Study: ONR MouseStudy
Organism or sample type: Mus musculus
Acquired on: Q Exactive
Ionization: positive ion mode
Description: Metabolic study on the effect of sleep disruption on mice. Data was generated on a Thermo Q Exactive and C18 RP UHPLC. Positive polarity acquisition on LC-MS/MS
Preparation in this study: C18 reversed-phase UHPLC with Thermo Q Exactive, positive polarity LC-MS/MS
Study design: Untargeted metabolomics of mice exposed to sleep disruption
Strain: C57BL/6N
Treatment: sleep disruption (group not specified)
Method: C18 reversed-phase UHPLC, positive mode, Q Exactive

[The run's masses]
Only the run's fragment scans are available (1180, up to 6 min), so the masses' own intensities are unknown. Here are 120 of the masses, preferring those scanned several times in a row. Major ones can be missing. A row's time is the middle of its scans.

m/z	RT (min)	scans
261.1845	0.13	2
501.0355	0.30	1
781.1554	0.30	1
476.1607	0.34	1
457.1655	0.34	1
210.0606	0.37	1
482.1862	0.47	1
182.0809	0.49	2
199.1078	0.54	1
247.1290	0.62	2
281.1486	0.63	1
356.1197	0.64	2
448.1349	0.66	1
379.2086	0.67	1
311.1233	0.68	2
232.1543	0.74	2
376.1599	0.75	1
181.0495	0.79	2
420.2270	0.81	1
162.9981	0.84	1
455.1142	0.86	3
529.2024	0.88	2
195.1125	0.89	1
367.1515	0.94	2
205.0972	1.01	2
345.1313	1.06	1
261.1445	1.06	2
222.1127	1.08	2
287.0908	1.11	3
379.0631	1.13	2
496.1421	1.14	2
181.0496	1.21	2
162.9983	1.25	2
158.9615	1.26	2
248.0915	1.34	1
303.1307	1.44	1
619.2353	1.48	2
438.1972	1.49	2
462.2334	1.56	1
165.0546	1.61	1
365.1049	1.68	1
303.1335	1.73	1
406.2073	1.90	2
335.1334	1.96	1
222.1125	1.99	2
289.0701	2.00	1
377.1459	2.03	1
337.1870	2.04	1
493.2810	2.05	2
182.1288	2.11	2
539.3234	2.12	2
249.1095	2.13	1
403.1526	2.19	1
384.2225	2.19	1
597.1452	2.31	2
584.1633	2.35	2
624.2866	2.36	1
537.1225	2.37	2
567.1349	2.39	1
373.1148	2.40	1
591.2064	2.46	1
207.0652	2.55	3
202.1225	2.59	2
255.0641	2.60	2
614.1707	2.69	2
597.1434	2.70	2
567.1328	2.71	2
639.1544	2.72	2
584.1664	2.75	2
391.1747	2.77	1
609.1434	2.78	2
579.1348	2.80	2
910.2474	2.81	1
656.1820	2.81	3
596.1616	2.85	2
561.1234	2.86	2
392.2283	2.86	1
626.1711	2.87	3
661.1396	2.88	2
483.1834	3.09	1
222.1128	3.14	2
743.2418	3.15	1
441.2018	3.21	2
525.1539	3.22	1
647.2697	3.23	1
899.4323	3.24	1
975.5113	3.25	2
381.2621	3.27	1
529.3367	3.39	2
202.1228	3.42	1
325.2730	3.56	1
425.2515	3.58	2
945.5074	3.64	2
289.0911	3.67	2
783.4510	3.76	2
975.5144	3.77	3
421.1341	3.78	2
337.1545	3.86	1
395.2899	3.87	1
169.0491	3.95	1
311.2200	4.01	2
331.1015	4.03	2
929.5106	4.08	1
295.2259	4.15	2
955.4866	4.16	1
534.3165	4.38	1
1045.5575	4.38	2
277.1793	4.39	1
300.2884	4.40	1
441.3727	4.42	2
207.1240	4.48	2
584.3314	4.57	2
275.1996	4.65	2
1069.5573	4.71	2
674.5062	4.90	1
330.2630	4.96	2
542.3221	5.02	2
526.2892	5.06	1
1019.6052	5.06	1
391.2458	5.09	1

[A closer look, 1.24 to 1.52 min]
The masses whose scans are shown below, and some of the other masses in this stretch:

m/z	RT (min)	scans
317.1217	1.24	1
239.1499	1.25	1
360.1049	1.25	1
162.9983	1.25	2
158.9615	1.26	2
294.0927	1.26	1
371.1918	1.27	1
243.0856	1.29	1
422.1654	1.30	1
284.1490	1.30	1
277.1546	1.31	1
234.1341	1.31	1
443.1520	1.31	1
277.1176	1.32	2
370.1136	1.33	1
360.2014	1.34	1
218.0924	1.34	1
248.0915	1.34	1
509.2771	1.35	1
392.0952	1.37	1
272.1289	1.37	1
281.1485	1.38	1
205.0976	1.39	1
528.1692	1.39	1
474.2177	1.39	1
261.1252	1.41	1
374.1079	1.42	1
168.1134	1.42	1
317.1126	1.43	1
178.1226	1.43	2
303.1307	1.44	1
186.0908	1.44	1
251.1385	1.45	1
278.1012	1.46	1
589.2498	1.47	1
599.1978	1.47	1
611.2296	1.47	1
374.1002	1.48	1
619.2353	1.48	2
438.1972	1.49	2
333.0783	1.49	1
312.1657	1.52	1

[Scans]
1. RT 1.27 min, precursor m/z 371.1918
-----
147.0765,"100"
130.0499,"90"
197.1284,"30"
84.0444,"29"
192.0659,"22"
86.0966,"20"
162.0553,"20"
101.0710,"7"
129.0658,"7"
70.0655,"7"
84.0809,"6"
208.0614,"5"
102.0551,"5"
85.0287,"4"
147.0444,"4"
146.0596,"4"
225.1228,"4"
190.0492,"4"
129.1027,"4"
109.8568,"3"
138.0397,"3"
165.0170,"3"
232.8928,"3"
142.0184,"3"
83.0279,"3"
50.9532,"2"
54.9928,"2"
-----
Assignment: Likely formula C16H26N4O6 ([M+H]+, ion C16H27N4O6+). Confidence 0.79. Class: Carboxylic acids and derivatives.
Ranked candidates for C16H26N4O6 [M+H]+: 0.07 CC(C)CC(NC(=O)C1CCC(=O)N1)C(=O)NC(CCC(N)=O)C(=O)O (in silico); 0.05 CCC(C)C(NC(=O)C1CCC(=O)N1)C(=O)NC(CCC(N)=O)C(=O)O (in silico); 0.88 not listed
Fragment ions: m/z 70.0655 C4H8N+; m/z 84.0444 C4H6NO+; m/z 84.0809 C5H10N+; m/z 85.0287 C4H5O2+; m/z 86.0966 C5H12N+; m/z 101.0710 C4H9N2O+; m/z 102.0551 C4H8NO2+; m/z 129.0658 C5H9N2O2+; m/z 130.0499 C5H8NO3+; m/z 146.0596 C9H8NO+; m/z 147.0444 C9H7O2+; m/z 147.0765 C5H11N2O3+; m/z 162.0553 C9H8NO2+; m/z 192.0659 C10H10NO3+; m/z 197.1284 C10H17N2O2+; m/z 208.0614 C10H10NO4+; m/z 225.1228 C11H17N2O3+

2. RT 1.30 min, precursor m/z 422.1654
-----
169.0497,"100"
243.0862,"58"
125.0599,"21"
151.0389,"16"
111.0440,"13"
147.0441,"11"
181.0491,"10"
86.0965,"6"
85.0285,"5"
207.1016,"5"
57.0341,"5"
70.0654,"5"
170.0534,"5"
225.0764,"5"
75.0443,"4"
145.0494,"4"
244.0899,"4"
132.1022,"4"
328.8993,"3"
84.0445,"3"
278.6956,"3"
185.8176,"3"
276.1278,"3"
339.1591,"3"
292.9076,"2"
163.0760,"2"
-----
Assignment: The ion is C17H28NO11+. Confidence 0.99.
Fragment ions: m/z 57.0341 C3H5O+; m/z 75.0443 C3H7O2+; m/z 85.0285 C4H5O2+; m/z 111.0440 C6H7O2+; m/z 125.0599 C7H9O2+; m/z 145.0494 C6H9O4+; m/z 147.0441 C9H7O2+; m/z 151.0389 C8H7O3+; m/z 169.0497 C8H9O4+; m/z 181.0491 C9H9O4+; m/z 207.1016 C12H15O3+; m/z 225.0764 C11H13O5+; m/z 243.0862 C11H15O6+

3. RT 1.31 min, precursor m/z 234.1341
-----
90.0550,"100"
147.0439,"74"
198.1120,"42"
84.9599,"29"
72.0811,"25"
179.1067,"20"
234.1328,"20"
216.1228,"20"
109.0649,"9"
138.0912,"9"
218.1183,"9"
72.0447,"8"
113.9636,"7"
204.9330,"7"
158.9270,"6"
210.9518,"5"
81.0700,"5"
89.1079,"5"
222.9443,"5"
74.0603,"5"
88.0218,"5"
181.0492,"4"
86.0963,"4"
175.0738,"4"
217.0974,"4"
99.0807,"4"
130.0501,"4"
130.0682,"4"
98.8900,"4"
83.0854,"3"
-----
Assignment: Likely formula C10H19NO5 ([M+H]+, ion C10H20NO5+). Confidence 0.95.
Ranked candidates for C10H19NO5 [M+H]+: 0.45 CC(O)C(C)(C)C(O)C(=O)NCCC(=O)O; 0.55 not listed
Fragment ions: m/z 72.0447 C3H6NO+; m/z 72.0811 C4H10N+; m/z 74.0603 C3H8NO+; m/z 81.0700 C6H9+; m/z 86.0963 C5H12N+; m/z 90.0550 C3H8NO2+; m/z 99.0807 C6H11O+; m/z 109.0649 C7H9O+; m/z 130.0501 C5H8NO3+; m/z 138.0912 C8H12NO+; m/z 198.1120 C10H16NO3+ (loss of 2 H2O); m/z 216.1228 C10H18NO4+ (loss of H2O); m/z 234.1328 C10H20NO5+ precursor

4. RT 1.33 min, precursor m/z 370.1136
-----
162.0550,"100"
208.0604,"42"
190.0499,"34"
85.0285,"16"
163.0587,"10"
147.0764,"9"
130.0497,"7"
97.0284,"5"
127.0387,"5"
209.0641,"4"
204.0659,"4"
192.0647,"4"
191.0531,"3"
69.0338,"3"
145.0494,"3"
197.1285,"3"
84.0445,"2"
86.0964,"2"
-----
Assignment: Likely formula C16H19NO9 ([M+H]+, ion C16H20NO9+). Confidence 0.99.
Ranked candidates for C16H19NO9 [M+H]+: 0.15 7-hydroxy-2-oxindole-3-acetic acid beta-glucoside, O=C(O)CC1C(=O)Nc2c(OC3OC(CO)C(O)C(O)C3O)cccc21; 0.85 not listed
Fragment ions: m/z 85.0285 C4H5O2+; m/z 97.0284 C5H5O2+; m/z 127.0387 C6H7O3+; m/z 130.0497 C5H8NO3+; m/z 162.0550 C9H8NO2+; m/z 190.0499 C10H8NO3+; m/z 204.0659 C11H10NO3+; m/z 208.0604 C10H10NO4+

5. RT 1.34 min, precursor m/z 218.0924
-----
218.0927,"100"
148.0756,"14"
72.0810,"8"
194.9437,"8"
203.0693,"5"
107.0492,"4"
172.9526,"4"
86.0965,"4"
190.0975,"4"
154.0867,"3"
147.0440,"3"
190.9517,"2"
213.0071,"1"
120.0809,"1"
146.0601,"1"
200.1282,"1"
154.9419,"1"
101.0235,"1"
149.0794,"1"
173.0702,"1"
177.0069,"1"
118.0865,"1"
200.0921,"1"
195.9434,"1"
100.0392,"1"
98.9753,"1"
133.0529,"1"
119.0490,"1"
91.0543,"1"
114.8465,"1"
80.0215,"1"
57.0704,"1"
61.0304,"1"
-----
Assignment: Likely formula C11H11N3O2 ([M+H]+, ion C11H12N3O2+). Confidence 0.94.
Ranked candidates for C11H11N3O2 [M+H]+: 0.50 CN1C(=N)NC(=O)C1=Cc1ccc(O)cc1; 0.50 not listed
Fragment ions: m/z 91.0543 C7H7+; m/z 100.0392 C4H6NO2+; m/z 107.0492 C7H7O+; m/z 119.0490 C8H7O+ (loss of C3H5N3O); m/z 120.0809 C8H10N+ (loss of C3H2N2O2); m/z 146.0601 C9H8NO+ (loss of C2H4N2O); m/z 147.0440 C9H7O2+ (loss of C2H5N3); m/z 148.0756 C9H10NO+ (loss of C2H2N2O); m/z 173.0702 C10H9N2O+ (loss of CH3NO); m/z 190.0975 C10H12N3O+ (loss of CO); m/z 203.0693 C10H9N3O2+•; m/z 218.0927 C11H12N3O2+ precursor

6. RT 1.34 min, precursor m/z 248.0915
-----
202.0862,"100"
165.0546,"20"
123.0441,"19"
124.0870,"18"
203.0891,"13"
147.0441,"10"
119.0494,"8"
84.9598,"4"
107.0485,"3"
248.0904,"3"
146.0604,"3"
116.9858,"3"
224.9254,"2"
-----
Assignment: Likely formula C13H13NO4 ([M+H]+, ion C13H14NO4+). Confidence 0.84.
Ranked candidates for C13H13NO4 [M+H]+: 0.40 2-(but-2-ynoylamino)-3-(4-hydroxyphenyl)propanoic acid, CC#CC(=O)NC(Cc1ccc(O)cc1)C(=O)O; 0.60 not listed
Fragment ions: m/z 119.0494 C8H7O+; m/z 123.0441 C7H7O2+; m/z 147.0441 C9H7O2+; m/z 165.0546 C9H9O3+ (loss of C4H5NO); m/z 202.0862 C12H12NO2+ (loss of CH2O2); m/z 248.0904 C13H14NO4+ precursor

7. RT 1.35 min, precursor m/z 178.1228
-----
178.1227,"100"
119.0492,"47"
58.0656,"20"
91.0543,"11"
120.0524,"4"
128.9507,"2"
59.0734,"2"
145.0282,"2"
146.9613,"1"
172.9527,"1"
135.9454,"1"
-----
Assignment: The ion is C11H16NO+. Confidence 1.00.
Ranked candidates for C11H16NO [M]+: 0.34 (3-formylphenyl)methyl-trimethylazanium, C[N+](C)(C)Cc1cccc(C=O)c1; 0.27 (2-formylphenyl)methyl-trimethylazanium, C[N+](C)(C)Cc1ccccc1C=O; 0.16 trimethyl(phenacyl)azanium, C[N+](C)(C)CC(=O)c1ccccc1; 0.04 (4-formylphenyl)methyl-trimethylazanium, C[N+](C)(C)Cc1ccc(C=O)cc1; 0.19 not listed
Fragment ions: m/z 58.0656 C3H8N+; m/z 91.0543 C7H7+ (loss of C4H9NO); m/z 119.0492 C8H7O+ (loss of C3H9N); m/z 178.1227 C11H16NO+ precursor

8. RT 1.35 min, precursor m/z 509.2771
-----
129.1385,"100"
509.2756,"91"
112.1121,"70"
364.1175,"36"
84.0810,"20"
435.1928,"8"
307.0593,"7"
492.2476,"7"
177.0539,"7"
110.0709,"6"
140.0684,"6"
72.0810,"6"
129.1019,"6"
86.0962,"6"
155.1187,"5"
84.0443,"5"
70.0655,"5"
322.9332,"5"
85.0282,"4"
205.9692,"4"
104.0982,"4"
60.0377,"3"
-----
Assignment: Likely formula C28H36N4O5 ([M+H]+, ion C28H37N4O5+). Confidence 0.95.
Fragment ions: m/z 70.0655 C4H8N+; m/z 72.0810 C4H10N+; m/z 84.0443 C4H6NO+; m/z 84.0810 C5H10N+; m/z 85.0282 C4H5O2+; m/z 86.0962 C5H12N+; m/z 110.0709 C5H8N3+; m/z 112.1121 C7H14N+; m/z 129.1019 C6H13N2O+; m/z 129.1385 C7H17N2+; m/z 155.1187 C8H15N2O+; m/z 177.0539 C10H9O3+; m/z 307.0593 C18H11O5+; m/z 364.1175 C21H18NO5+; m/z 435.1928 C25H27N2O5+ (loss of C3H10N2); m/z 492.2476 C28H34N3O5+ (loss of NH3); m/z 509.2756 C28H37N4O5+ precursor

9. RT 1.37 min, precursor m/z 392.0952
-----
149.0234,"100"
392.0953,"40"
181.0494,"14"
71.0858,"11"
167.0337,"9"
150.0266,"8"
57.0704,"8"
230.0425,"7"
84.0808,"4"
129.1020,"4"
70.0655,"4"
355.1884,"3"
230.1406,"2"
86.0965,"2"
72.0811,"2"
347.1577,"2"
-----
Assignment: Comes out with scan 4, and the two masses fit one molecule, C16H19NO9, as [M+H]+ there and [M+Na]+ here. The ion is then C16H19NNaO9+.
Fragment ions: m/z 57.0704 C4H9+; m/z 71.0858 C5H11+; m/z 84.0808 C5H10N+; m/z 149.0234 C8H5O3+; m/z 167.0337 C8H7O4+; m/z 181.0494 C9H9O4+; m/z 230.0425 C10H9NNaO4+; m/z 392.0953 C16H19NNaO9+ precursor

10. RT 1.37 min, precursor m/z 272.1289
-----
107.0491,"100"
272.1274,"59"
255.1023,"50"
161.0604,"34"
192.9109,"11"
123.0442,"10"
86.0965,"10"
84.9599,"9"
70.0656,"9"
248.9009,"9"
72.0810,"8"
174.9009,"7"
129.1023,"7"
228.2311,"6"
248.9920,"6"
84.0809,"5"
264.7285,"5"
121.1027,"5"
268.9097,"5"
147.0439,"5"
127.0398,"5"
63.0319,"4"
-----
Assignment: The ion is C16H18NO3+. Confidence 1.00.
Fragment ions: m/z 70.0656 C4H8N+; m/z 72.0810 C4H10N+; m/z 84.0809 C5H10N+; m/z 86.0965 C5H12N+; m/z 107.0491 C7H7O+; m/z 123.0442 C7H7O2+; m/z 127.0398 C6H7O3+; m/z 147.0439 C9H7O2+; m/z 161.0604 C10H9O2+; m/z 255.1023 C16H15O3+ (loss of NH3); m/z 272.1274 C16H18NO3+ precursor

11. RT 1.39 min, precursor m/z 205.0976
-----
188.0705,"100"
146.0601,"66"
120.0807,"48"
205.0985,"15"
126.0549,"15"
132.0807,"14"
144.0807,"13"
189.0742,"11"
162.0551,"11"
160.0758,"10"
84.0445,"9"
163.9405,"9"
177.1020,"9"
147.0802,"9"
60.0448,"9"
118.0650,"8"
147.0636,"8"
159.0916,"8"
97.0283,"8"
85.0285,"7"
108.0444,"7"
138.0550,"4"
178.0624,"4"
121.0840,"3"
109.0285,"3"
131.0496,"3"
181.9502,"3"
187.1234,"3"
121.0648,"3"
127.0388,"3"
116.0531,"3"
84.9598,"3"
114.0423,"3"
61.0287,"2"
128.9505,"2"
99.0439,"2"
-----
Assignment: The ion is C11H13N2O2+. Confidence 1.00.
Ranked candidates for C11H12N2O2 [M+H]+: 0.10 O=C1CNC(=O)C(Cc2ccccc2)N1; 0.90 not listed
Fragment ions: m/z 60.0448 C2H6NO+; m/z 84.0445 C4H6NO+; m/z 85.0285 C4H5O2+; m/z 97.0283 C5H5O2+; m/z 108.0444 C6H6NO+ (loss of C5H7NO); m/z 118.0650 C8H8N+ (loss of C3H5NO2); m/z 120.0807 C8H10N+ (loss of C3H3NO2); m/z 126.0549 C6H8NO2+ (loss of C5H5N); m/z 132.0807 C9H10N+ (loss of C2H3NO2); m/z 144.0807 C10H10N+ (loss of CH3NO2); m/z 146.0601 C9H8NO+ (loss of C2H5NO); m/z 147.0802 C10H11O+ (loss of CH2N2O); m/z 159.0916 C10H11N2+ (loss of CH2O2); m/z 160.0758 C10H10NO+ (loss of CH3NO); m/z 162.0551 C9H8NO2+ (loss of C2H5N); m/z 177.1020 C10H13N2O+ (loss of CO); m/z 188.0705 C11H10NO2+ (loss of NH3); m/z 205.0985 C11H13N2O2+ precursor

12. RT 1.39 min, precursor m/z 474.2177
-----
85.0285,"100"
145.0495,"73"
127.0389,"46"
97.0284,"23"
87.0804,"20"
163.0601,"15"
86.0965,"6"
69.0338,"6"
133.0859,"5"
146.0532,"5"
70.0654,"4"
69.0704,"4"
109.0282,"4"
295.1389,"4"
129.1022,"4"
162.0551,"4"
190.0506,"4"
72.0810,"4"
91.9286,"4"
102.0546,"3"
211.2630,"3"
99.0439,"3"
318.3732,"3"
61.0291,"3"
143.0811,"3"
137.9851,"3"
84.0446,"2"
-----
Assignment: Likely formula C18H32O13 ([M+NH4]+, ion C18H36NO13+). Confidence 0.99. Class: Fatty Acyls.
Fragment ions: m/z 69.0338 C4H5O+; m/z 69.0704 C5H9+; m/z 85.0285 C4H5O2+; m/z 87.0804 C5H11O+; m/z 97.0284 C5H5O2+; m/z 109.0282 C6H5O2+; m/z 127.0389 C6H7O3+; m/z 133.0859 C6H13O3+; m/z 145.0495 C6H9O4+; m/z 163.0601 C6H11O5+

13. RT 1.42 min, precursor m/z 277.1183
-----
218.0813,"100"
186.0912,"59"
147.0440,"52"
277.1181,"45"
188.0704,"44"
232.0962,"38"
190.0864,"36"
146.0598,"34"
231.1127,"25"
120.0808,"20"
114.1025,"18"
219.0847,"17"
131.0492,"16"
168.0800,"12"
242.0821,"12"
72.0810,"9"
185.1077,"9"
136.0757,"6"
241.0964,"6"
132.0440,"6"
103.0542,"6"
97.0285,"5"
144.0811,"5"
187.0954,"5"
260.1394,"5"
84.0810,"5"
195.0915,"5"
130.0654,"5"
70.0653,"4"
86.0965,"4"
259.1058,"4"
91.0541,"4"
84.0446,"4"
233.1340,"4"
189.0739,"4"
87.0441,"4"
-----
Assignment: Likely formula C14H16N2O4 ([M+H]+, ion C14H17N2O4+). Confidence 0.77.
Fragment ions: m/z 70.0653 C4H8N+; m/z 72.0810 C4H10N+; m/z 84.0446 C4H6NO+; m/z 84.0810 C5H10N+; m/z 86.0965 C5H12N+; m/z 91.0541 C7H7+; m/z 97.0285 C5H5O2+; m/z 103.0542 C8H7+; m/z 120.0808 C8H10N+; m/z 130.0654 C9H8N+; m/z 131.0492 C9H7O+; m/z 132.0440 C8H6NO+; m/z 136.0757 C8H10NO+; m/z 144.0811 C10H10N+; m/z 146.0598 C9H8NO+; m/z 147.0440 C9H7O2+; m/z 168.0800 C12H10N+; m/z 185.1077 C12H13N2+ (loss of C2H4O4); m/z 186.0912 C12H12NO+ (loss of C2H5NO3); m/z 188.0704 C11H10NO2+ (loss of C3H7NO2); m/z 190.0864 C11H12NO2+ (loss of C3H5NO2); m/z 195.0915 C13H11N2+; m/z 218.0813 C12H12NO3+ (loss of C2H5NO); m/z 231.1127 C13H15N2O2+ (loss of CH2O2); m/z 232.0962 C13H14NO3+ (loss of CH3NO); m/z 241.0964 C14H13N2O2+ (loss of 2 H2O); m/z 242.0821 C14H12NO3+ (loss of H2O + NH3); m/z 277.1181 C14H17N2O4+ precursor

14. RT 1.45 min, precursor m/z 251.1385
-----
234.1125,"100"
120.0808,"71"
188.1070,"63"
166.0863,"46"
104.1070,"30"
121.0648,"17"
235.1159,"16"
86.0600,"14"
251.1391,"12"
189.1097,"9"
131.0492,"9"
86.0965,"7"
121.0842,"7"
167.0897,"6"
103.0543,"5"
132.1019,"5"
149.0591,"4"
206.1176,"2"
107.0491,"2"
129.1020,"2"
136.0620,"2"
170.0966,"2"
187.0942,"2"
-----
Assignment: Likely formula C13H18N2O3 ([M+H]+, ion C13H19N2O3+). Confidence 0.93. Class: Carboxylic acids and derivatives.
Ranked candidates for C13H18N2O3 [M+H]+: 0.21 2-(4-aminobutanoylamino)-3-phenylpropanoic acid, NCCCC(=O)NC(Cc1ccccc1)C(=O)O (in silico); 0.79 not listed
Fragment ions: m/z 86.0600 C4H8NO+; m/z 86.0965 C5H12N+; m/z 103.0543 C8H7+; m/z 104.1070 C5H14NO+; m/z 120.0808 C8H10N+; m/z 121.0648 C8H9O+; m/z 131.0492 C9H7O+; m/z 132.1019 C6H14NO2+; m/z 149.0591 C9H9O2+; m/z 166.0863 C9H12NO2+ (loss of C4H7NO); m/z 188.1070 C12H14NO+ (loss of CH5NO2); m/z 234.1125 C13H16NO3+ (loss of NH3); m/z 251.1391 C13H19N2O3+ precursor

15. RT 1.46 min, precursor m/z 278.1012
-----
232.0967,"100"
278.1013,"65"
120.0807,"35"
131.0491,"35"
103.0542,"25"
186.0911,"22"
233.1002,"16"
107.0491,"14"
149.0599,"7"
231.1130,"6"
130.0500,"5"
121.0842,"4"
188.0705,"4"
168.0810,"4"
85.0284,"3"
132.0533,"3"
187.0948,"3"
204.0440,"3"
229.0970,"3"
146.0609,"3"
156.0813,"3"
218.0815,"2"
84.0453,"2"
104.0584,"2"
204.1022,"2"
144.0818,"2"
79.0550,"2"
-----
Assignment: Likely formula C14H15NO5 ([M+H]+, ion C14H16NO5+). Confidence 0.96. Class: Carboxylic acids and derivatives.
Ranked candidates: 0.15 O=C(O)C1CCC(=O)N1C(Cc1ccccc1)C(=O)O as [M+H]+ (in silico); 0.08 O=C(O)C1CC(=O)N(C(Cc2ccccc2)C(=O)O)C1 as [M+H]+; 0.03 2-[[(1R)-1-carboxy-2-phenylethyl]amino]pentanedioic acid, O=C(O)CCC(NC(Cc1ccccc1)C(=O)O)C(=O)O as [M+H-H2O]+; 0.74 not listed
Fragment ions: m/z 103.0542 C8H7+; m/z 107.0491 C7H7O+; m/z 120.0807 C8H10N+; m/z 130.0500 C5H8NO3+; m/z 131.0491 C9H7O+; m/z 149.0599 C9H9O2+; m/z 186.0911 C12H12NO+ (loss of C2H4O4); m/z 232.0967 C13H14NO3+ (loss of CH2O2); m/z 278.1013 C14H16NO5+ precursor

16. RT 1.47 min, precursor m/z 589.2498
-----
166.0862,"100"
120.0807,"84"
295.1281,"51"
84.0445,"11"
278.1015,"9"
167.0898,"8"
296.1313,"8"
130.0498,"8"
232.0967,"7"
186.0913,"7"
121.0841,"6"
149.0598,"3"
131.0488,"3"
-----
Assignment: The ion is C28H37N4O10+. Confidence 1.00. Class: Carboxylic acids and derivatives.
Fragment ions: m/z 84.0445 C4H6NO+; m/z 120.0807 C8H10N+; m/z 130.0498 C5H8NO3+; m/z 166.0862 C9H12NO2+; m/z 186.0913 C12H12NO+; m/z 232.0967 C13H14NO3+; m/z 278.1015 C14H16NO5+; m/z 295.1281 C14H19N2O5+

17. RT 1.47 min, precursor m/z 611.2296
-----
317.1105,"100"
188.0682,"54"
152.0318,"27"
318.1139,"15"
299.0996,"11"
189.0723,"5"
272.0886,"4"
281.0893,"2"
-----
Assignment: The ion is C28H36N4NaO10+. Confidence 0.98. Class: Carboxylic acids and derivatives.
Fragment ions: m/z 152.0318 C5H7NNaO3+; m/z 188.0682 C9H11NNaO2+

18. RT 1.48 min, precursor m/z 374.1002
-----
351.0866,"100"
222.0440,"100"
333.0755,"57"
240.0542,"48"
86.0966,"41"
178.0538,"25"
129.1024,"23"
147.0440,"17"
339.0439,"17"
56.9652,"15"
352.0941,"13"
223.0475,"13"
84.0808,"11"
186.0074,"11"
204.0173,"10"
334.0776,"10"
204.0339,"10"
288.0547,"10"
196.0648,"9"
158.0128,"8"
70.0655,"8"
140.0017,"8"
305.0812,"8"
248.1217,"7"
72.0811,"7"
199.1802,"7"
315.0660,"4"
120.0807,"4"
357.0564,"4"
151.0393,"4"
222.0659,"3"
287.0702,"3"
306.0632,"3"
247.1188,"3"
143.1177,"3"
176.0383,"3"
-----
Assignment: Low-mass fragments fit 129.1024 C6H13N2O+, 86.0966 C5H12N+, 84.0808 C5H10N+, 72.0811 C4H10N+, 70.0655 C4H8N+. Possible markers: 86.0966 (leucine or isoleucine immonium). No confident formula. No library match.

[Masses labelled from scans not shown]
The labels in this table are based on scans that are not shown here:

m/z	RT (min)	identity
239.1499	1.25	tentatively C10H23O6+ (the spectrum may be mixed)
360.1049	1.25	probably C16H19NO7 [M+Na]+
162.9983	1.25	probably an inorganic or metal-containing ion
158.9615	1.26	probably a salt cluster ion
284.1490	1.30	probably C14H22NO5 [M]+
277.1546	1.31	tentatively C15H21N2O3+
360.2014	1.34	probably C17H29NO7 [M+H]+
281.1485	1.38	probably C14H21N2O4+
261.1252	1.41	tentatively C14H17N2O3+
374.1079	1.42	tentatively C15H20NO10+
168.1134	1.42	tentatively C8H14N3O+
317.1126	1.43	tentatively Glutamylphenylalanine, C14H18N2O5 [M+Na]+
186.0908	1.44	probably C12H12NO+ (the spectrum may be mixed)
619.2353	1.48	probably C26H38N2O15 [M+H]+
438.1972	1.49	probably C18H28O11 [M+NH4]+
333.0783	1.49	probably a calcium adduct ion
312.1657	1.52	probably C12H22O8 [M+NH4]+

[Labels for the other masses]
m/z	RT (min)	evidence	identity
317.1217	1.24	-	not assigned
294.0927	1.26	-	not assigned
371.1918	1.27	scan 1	probably C16H26N4O6 [M+H]+
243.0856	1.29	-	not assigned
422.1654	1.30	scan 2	C17H28NO11+
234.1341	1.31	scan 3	probably C10H19NO5 [M+H]+
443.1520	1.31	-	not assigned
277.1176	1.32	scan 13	probably C14H16N2O4 [M+H]+
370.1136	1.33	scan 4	probably C16H19NO9 [M+H]+
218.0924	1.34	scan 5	probably C11H11N3O2 [M+H]+
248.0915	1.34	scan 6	probably C13H13NO4 [M+H]+
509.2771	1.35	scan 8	probably C28H36N4O5 [M+H]+
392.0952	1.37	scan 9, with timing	probably [M+Na]+ of the molecule that gives 370.1136 (C16H19NO9)
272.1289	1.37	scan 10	C16H18NO3+
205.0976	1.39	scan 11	C11H13N2O2+
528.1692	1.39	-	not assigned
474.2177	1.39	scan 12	probably C18H32O13 [M+NH4]+
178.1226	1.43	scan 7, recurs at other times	C11H16NO+ (perhaps background, or a peak's tail)
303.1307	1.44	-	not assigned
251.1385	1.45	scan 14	probably C13H18N2O3 [M+H]+
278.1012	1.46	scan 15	probably C14H15NO5 [M+H]+
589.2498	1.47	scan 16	C28H37N4O10+
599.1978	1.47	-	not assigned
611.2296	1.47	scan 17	C28H36N4NaO10+
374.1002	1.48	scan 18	not assigned

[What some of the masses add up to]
- At 1.33 min, 2 masses probably come from one molecule, C16H19NO9: 370.1136 [M+H]+ and 392.0952 [M+Na]+.